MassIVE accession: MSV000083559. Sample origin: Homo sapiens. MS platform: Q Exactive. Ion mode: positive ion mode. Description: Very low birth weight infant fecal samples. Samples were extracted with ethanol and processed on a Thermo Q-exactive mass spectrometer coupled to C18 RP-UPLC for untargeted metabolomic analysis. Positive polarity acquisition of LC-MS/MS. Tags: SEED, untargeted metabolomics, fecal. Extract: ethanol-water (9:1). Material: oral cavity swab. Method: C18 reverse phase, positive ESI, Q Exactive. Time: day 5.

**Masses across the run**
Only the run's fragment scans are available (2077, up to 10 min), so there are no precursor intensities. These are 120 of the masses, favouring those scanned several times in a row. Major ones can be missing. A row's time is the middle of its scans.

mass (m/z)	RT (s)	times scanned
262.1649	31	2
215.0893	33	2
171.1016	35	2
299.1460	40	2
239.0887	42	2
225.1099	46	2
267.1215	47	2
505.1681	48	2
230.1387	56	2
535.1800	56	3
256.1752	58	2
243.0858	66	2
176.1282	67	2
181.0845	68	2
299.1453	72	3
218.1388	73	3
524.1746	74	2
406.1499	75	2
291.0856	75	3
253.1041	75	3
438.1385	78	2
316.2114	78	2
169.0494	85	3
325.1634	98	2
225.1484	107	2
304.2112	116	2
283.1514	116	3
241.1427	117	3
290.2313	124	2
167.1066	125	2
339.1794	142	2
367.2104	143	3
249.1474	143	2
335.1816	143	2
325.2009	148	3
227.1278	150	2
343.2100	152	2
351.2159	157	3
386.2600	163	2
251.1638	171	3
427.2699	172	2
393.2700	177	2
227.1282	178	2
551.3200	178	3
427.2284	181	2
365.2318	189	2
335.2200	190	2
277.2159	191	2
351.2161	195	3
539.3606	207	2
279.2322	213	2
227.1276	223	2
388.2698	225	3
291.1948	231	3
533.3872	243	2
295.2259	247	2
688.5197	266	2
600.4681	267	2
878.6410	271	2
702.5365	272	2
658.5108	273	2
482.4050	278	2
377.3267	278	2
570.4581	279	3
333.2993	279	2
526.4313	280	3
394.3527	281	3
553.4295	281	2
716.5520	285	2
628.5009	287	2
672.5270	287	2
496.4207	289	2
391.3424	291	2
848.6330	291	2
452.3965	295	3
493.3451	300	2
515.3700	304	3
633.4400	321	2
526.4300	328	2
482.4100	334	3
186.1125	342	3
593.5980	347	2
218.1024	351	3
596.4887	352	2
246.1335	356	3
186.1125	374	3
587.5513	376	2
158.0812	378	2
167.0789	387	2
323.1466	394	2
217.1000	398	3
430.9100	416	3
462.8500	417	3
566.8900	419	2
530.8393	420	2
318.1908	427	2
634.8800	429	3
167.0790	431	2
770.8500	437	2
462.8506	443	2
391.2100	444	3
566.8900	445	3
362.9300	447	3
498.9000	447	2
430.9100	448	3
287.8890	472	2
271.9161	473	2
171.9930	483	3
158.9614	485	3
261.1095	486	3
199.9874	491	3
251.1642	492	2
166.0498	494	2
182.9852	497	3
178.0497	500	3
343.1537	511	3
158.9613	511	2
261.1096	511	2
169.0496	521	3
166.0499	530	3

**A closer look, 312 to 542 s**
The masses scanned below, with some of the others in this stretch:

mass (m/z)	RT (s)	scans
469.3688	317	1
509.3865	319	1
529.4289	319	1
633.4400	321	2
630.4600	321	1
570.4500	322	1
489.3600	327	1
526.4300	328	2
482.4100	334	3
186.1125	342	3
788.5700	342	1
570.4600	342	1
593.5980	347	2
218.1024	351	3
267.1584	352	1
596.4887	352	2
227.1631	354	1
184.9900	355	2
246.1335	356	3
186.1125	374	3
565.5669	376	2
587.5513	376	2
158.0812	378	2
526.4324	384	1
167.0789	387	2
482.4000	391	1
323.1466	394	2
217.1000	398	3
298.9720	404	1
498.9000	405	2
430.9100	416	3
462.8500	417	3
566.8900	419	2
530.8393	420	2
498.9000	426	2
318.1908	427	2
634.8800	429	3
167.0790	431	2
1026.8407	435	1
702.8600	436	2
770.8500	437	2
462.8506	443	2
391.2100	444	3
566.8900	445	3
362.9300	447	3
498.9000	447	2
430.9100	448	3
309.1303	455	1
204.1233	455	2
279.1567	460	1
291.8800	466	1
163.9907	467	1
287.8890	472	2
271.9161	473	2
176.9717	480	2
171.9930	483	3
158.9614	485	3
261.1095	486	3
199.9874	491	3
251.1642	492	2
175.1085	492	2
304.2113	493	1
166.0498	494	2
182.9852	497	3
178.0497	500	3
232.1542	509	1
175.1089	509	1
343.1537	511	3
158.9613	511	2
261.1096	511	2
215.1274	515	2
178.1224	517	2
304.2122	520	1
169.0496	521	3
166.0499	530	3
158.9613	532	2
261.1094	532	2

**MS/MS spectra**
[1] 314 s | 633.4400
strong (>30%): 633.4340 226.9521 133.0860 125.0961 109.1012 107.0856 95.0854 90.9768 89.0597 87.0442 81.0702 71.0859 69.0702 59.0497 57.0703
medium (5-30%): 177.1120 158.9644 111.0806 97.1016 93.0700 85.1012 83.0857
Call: By mass alone: 111.0806 C7H11O+, 109.1012 C8H13+, 107.0856 C8H11+, 97.1016 C7H13+, 95.0854 C7H11+, 93.0700 C7H9+, 89.0597 C4H9O2+, 87.0442 C4H7O2+, 85.1012 C6H13+, 83.0857 C6H11+, 81.0702 C6H9+, 71.0859 C5H11+, 69.0702 C5H9+, 59.0497 C3H7O+, 57.0703 C4H9+.

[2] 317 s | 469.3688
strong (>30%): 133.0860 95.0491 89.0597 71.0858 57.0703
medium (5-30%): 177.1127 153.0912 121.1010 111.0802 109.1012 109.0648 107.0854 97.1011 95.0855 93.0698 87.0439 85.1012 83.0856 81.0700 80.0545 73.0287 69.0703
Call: Tentative composition C31H49O3+. Another ion of the same compound would help confirm this. Estimated probability 0.76.
Peaks:
m/z 153.0912 C9H13O2+
m/z 111.0802 C7H11O+
m/z 109.1012 C8H13+
m/z 109.0648 C7H9O+
m/z 107.0854 C8H11+
m/z 97.1011 C7H13+
m/z 95.0855 C7H11+
m/z 95.0491 C6H7O+
m/z 93.0698 C7H9+
m/z 87.0439 C4H7O2+
m/z 85.1012 C6H13+
m/z 83.0856 C6H11+
m/z 81.0700 C6H9+
m/z 73.0287 C3H5O2+
m/z 71.0858 C5H11+
m/z 69.0703 C5H9+
m/z 57.0703 C4H9+

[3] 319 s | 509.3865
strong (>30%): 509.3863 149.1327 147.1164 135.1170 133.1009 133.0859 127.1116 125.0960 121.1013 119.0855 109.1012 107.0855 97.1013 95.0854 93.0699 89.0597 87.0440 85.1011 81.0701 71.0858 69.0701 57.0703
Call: By mass alone: 149.1327 C11H17+, 147.1164 C11H15+, 135.1170 C10H15+, 119.0855 C9H11+, 109.1012 C8H13+, 107.0855 C8H11+, 97.1013 C7H13+, 95.0854 C7H11+, 93.0699 C7H9+, 89.0597 C4H9O2+, 87.0440 C4H7O2+, 85.1011 C6H13+, 81.0701 C6H9+, 71.0858 C5H11+, 69.0701 C5H9+, 57.0703 C4H9+. Tentative formulas, best first: C27H57O6S+, score 0.24. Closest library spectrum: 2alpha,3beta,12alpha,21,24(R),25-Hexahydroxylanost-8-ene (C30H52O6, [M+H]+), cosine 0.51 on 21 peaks; too weak to name it.

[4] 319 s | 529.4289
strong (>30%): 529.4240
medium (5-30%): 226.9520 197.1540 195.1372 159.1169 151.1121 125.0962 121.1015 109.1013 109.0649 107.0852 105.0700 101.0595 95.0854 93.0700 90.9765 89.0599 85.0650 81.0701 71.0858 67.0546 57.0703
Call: By mass alone: 159.1169 C12H15+, 151.1121 C10H15O+, 109.1013 C8H13+, 109.0649 C7H9O+, 107.0852 C8H11+, 105.0700 C8H9+, 95.0854 C7H11+, 93.0700 C7H9+, 89.0599 C4H9O2+, 85.0650 C5H9O+, 81.0701 C6H9+, 71.0858 C5H11+, 67.0546 C5H7+, 57.0703 C4H9+.

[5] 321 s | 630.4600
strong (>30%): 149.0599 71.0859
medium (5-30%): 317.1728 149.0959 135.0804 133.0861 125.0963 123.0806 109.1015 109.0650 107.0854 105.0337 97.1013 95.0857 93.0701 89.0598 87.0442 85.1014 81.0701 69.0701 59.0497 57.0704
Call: Ion C34H64NO9+, likely [M+NH4]+ of C34H60O9; structure open. This scan alone may not settle the call. Estimated probability 0.80.
Ranked candidates for C34H60O9 [M+NH4]+:
CCCCCCCCCCCCCOCCOCCOCCOCCOCCOCCOCCOC(=O)c1ccccc1, p=0.40
not listed, p=0.60
Peaks:
m/z 149.0599 C9H9O2+
m/z 109.1015 C8H13+
m/z 109.0650 C7H9O+
m/z 107.0854 C8H11+
m/z 105.0337 C7H5O+
m/z 97.1013 C7H13+
m/z 95.0857 C7H11+
m/z 93.0701 C7H9+
m/z 87.0442 C4H7O2+
m/z 85.1014 C6H13+
m/z 81.0701 C6H9+
m/z 71.0859 C5H11+
m/z 69.0701 C5H9+
m/z 59.0497 C3H7O+
m/z 57.0704 C4H9+

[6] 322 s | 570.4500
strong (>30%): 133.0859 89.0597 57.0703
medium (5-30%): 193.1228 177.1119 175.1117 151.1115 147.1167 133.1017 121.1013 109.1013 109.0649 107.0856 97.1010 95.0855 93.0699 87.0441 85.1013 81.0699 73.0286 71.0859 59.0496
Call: By mass alone: 147.1167 C11H15+, 109.1013 C8H13+, 109.0649 C7H9O+, 107.0856 C8H11+, 97.1010 C7H13+, 95.0855 C7H11+, 93.0699 C7H9+, 89.0597 C4H9O2+, 87.0441 C4H7O2+, 85.1013 C6H13+, 81.0699 C6H9+, 73.0286 C3H5O2+, 71.0859 C5H11+, 59.0496 C3H7O+, 57.0703 C4H9+.

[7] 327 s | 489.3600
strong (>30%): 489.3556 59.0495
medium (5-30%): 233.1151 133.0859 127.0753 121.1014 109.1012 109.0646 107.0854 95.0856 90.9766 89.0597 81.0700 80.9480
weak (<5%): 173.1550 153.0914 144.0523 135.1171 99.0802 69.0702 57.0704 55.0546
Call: By mass alone: 135.1171 C10H15+, 109.1012 C8H13+, 107.0854 C8H11+, 95.0856 C7H11+, 89.0597 C4H9O2+, 81.0700 C6H9+, 69.0702 C5H9+, 59.0495 C3H7O+, 57.0704 C4H9+, 55.0546 C4H7+.

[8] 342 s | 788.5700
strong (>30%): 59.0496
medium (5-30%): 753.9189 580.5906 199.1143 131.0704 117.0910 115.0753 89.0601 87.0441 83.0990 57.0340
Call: Tentative composition C39H82NO14+. Estimated probability 0.66.
Peaks:
m/z 131.0704 C6H11O3+
m/z 117.0910 C6H13O2+
m/z 115.0753 C6H11O2+
m/z 89.0601 C4H9O2+
m/z 87.0441 C4H7O2+
m/z 59.0496 C3H7O+
m/z 57.0340 C3H5O+

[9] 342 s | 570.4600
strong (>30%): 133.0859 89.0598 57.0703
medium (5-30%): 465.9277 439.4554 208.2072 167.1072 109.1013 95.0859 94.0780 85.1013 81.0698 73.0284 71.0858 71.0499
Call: Tentatively CCCCCCCCCCCCCOCCOCCOCCOCCOCCOCCOCCOCCO or a related isomer (C29H60O9, [M+NH4]+). Estimated probability 0.52. Likely class: Organooxygen compounds.
Peaks:
m/z 167.1072 C10H15O2+
m/z 109.1013 C8H13+
m/z 95.0859 C7H11+
m/z 89.0598 C4H9O2+
m/z 85.1013 C6H13+
m/z 81.0698 C6H9+
m/z 73.0284 C3H5O2+
m/z 71.0858 C5H11+
m/z 71.0499 C4H7O+
m/z 57.0703 C4H9+

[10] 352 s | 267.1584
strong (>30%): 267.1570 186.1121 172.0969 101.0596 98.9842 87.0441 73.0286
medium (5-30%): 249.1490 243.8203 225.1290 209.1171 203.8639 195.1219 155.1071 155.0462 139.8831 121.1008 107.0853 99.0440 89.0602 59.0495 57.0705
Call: By mass alone: 155.1071 C9H15O2+, 107.0853 C8H11+, 89.0602 C4H9O2+, 87.0441 C4H7O2+, 73.0286 C3H5O2+, 59.0495 C3H7O+, 57.0705 C4H9+.

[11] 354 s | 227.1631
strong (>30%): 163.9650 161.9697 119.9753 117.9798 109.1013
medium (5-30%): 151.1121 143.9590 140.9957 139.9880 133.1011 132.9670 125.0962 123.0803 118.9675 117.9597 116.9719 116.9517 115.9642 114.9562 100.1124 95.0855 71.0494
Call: Tentative composition C13H23O3+. This spectrum alone may not be enough to confirm it. Some main peaks are unassigned, so the spectrum may be mixed.

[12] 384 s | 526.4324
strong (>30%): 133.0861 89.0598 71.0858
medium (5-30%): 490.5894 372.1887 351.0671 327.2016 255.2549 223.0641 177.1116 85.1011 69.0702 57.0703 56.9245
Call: Tentatively CCCCCCCCCCCCCOCCOCCOCCOCCOCCOCCOCCO or a related isomer (C27H56O8, [M+NH4]+). Estimated probability 0.69. Likely class: Organooxygen compounds.
Peaks:
m/z 327.2016 C14H31O8+
m/z 85.1011 C6H13+
m/z 71.0858 C5H11+
m/z 69.0702 C5H9+
m/z 57.0703 C4H9+

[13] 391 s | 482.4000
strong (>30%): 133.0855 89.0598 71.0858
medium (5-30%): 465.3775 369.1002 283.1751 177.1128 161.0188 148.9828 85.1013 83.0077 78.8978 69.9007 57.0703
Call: By mass alone: 89.0598 C4H9O2+, 85.1013 C6H13+, 71.0858 C5H11+, 57.0703 C4H9+.

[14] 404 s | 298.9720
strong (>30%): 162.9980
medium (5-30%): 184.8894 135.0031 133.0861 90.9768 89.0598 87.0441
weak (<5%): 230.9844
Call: By mass alone: 89.0598 C4H9O2+, 87.0441 C4H7O2+.

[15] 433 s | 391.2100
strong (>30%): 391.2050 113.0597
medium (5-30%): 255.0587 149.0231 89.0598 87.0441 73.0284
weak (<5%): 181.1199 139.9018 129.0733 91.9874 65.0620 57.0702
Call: By mass alone: 113.0597 C6H9O2+, 89.0598 C4H9O2+, 87.0441 C4H7O2+, 73.0284 C3H5O2+, 57.0702 C4H9+. Tentative formulas, best first: C22H31O6+, score 0.21.

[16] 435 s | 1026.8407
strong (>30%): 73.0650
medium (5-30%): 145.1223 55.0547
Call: By mass alone: 145.1223 C8H17O2+, 73.0650 C4H9O+, 55.0547 C4H7+.

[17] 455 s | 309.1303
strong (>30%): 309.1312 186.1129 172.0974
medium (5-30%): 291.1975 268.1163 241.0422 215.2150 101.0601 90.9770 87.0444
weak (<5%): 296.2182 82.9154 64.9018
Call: By mass alone: 172.0974 C8H14NO3+, 101.0601 C5H9O2+, 87.0444 C4H7O2+.

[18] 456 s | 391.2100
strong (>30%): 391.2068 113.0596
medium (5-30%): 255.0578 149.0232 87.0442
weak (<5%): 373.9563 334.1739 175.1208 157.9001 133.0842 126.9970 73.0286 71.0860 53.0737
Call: By mass alone: 87.0442 C4H7O2+, 73.0286 C3H5O2+, 71.0860 C5H11+.

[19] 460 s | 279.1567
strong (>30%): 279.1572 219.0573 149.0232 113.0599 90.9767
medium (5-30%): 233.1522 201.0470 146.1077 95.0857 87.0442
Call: Tentative composition C14H24NaO4+.

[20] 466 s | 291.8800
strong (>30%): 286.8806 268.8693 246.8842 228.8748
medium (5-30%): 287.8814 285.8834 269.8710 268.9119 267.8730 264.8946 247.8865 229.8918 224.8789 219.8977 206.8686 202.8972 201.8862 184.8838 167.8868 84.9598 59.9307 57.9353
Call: Likely inorganic or metal-containing ion. Estimated probability 0.80.

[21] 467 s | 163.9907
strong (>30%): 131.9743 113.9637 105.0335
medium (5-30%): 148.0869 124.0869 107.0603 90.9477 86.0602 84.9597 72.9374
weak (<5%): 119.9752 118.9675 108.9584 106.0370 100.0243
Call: Likely inorganic or metal-containing ion. Estimated probability 0.80.

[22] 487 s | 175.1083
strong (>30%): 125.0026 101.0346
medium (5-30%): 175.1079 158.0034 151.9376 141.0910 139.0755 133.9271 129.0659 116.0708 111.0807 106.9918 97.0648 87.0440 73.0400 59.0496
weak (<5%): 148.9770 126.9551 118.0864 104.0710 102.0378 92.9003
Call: Ion C7H15N2O3+, likely [M+H]+ of C7H14N2O3; structure open. Estimated probability 0.79.
Ranked candidates for C7H14N2O3 [M+H]+:
4,5-diethoxyimidazolidin-2-one, CCOC1NC(=O)NC1OCC, p=0.33
not listed, p=0.67
Peaks:
m/z 175.1079 precursor
m/z 129.0659 C5H9N2O2+
m/z 118.0864 C5H12NO2+
m/z 116.0708 C5H10NO2+
m/z 104.0710 C4H10NO2+
m/z 101.0346 C3H5N2O2+
m/z 97.0648 C6H9O+
m/z 87.0440 C4H7O2+
m/z 73.0400 C2H5N2O+
m/z 59.0496 C3H7O+

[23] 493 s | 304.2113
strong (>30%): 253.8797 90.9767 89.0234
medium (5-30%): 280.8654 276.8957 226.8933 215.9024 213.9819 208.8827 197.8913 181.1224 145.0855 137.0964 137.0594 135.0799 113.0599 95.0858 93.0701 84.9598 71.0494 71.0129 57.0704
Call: Tentative composition C15H30NO5+. This spectrum alone may not be enough to confirm it. Estimated probability 0.63.
Peaks:
m/z 145.0855 C7H13O3+
m/z 137.0964 C9H13O+
m/z 137.0594 C8H9O2+
m/z 113.0599 C6H9O2+
m/z 95.0858 C7H11+
m/z 93.0701 C7H9+
m/z 89.0234 C3H5O3+
m/z 71.0494 C4H7O+
m/z 71.0129 C3H3O2+
m/z 57.0704 C4H9+

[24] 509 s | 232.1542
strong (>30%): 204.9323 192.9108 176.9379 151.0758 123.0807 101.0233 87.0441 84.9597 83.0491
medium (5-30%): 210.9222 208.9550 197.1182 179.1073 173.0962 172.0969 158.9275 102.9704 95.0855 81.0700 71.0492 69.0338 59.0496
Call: Ion C11H22NO4+, likely [M+NH4]+ of C11H18O4; structure open. Estimated probability 0.80.
Peaks:
m/z 197.1182 C11H17O3+
m/z 179.1073 C11H15O2+
m/z 172.0969 C8H14NO3+
m/z 151.0758 C9H11O2+
m/z 101.0233 C4H5O3+
m/z 95.0855 C7H11+
m/z 87.0441 C4H7O2+
m/z 83.0491 C5H7O+
m/z 81.0700 C6H9+
m/z 71.0492 C4H7O+
m/z 69.0338 C4H5O+
m/z 59.0496 C3H7O+

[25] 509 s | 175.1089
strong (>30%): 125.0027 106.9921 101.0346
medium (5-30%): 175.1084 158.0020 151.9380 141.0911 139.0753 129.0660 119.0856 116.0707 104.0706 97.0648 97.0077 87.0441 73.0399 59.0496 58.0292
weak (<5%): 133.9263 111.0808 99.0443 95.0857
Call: Precursor loses C2H6O to 129.0660. By mass alone: 129.0660 C5H9N2O2+, 119.0856 C9H11+, 116.0707 C5H10NO2+, 104.0706 C4H10NO2+, 101.0346 C3H5N2O2+, 97.0648 C6H9O+, 87.0441 C4H7O2+, 73.0399 C2H5N2O+, 59.0496 C3H7O+, 58.0292 C2H4NO+.

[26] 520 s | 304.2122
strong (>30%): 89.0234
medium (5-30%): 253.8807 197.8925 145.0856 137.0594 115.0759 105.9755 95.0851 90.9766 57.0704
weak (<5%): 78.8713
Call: By mass alone: 115.0759 C6H11O2+, 95.0851 C7H11+, 89.0234 C3H5O3+, 57.0704 C4H9+. Tentative formulas, best first: C15H30NO5+, score 0.47.

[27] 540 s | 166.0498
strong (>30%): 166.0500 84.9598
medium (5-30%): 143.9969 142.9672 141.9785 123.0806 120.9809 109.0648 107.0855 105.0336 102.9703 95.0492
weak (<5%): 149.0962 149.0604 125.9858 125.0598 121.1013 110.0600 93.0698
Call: Tentative composition C8H8NO3+. This spectrum alone may not be enough to confirm it. Some main peaks are unassigned, so the spectrum may be mixed.

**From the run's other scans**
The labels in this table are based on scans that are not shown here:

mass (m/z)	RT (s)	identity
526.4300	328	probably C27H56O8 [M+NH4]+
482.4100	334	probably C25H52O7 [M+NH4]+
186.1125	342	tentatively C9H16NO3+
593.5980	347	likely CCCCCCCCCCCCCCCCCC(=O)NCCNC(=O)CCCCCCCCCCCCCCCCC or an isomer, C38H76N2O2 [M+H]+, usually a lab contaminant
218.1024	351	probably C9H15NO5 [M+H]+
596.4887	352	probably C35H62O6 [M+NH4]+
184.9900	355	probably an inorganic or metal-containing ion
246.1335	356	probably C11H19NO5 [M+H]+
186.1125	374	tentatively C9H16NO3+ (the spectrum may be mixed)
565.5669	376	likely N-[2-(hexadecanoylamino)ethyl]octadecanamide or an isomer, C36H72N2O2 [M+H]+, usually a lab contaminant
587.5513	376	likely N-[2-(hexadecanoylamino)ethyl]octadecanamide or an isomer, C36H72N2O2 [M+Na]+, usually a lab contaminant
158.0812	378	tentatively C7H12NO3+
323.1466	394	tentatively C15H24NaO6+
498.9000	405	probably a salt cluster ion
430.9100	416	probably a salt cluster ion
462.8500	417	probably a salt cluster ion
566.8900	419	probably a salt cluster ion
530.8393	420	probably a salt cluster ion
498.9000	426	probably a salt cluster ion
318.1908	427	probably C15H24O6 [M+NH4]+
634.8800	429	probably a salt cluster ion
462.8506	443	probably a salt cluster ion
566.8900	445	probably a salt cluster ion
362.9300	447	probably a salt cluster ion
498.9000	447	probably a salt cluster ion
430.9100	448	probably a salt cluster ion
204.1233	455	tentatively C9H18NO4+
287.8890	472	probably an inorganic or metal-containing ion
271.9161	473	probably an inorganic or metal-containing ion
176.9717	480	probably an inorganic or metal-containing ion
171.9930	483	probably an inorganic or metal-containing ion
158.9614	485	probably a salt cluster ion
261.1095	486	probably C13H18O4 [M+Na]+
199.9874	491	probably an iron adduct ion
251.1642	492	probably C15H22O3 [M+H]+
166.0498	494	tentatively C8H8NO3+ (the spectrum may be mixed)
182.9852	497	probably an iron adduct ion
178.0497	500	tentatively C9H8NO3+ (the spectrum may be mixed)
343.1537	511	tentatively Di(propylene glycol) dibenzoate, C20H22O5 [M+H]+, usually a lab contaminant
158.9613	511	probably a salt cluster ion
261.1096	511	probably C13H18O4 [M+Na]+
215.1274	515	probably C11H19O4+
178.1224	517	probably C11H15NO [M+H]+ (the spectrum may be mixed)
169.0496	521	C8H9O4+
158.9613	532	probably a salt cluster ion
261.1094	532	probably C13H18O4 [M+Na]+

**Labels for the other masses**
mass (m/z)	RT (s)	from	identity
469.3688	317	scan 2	tentatively C31H49O3+
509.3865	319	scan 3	no label
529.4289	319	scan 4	no label
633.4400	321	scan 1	no label
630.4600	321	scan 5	probably C34H60O9 [M+NH4]+
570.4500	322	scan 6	no label
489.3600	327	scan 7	no label
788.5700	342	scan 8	tentatively C39H82NO14+
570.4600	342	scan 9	tentatively CCCCCCCCCCCCCOCCOCCOCCOCCOCCOCCOCCOCCO or an isomer, C29H60O9 [M+NH4]+, usually a lab contaminant
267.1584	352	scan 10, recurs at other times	no label (perhaps background, or a peak's tail)
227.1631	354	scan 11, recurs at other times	tentatively C13H23O3+ (the spectrum may be mixed) (perhaps background, or a peak's tail)
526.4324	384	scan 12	tentatively CCCCCCCCCCCCCOCCOCCOCCOCCOCCOCCOCCO or an isomer, C27H56O8 [M+NH4]+, usually a lab contaminant
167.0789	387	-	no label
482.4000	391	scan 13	no label
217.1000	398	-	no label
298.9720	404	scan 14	no label
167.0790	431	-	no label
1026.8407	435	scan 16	no label
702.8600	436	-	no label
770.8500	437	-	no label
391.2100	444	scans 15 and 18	no label
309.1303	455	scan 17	no label
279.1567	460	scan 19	tentatively C14H24NaO4+
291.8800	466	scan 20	probably an inorganic or metal-containing ion
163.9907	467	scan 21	probably an inorganic or metal-containing ion
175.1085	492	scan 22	probably C7H14N2O3 [M+H]+
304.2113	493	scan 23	tentatively C15H30NO5+
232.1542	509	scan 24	probably C11H18O4 [M+NH4]+
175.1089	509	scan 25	no label
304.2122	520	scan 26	no label
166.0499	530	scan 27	tentatively C8H8NO3+ (the spectrum may be mixed)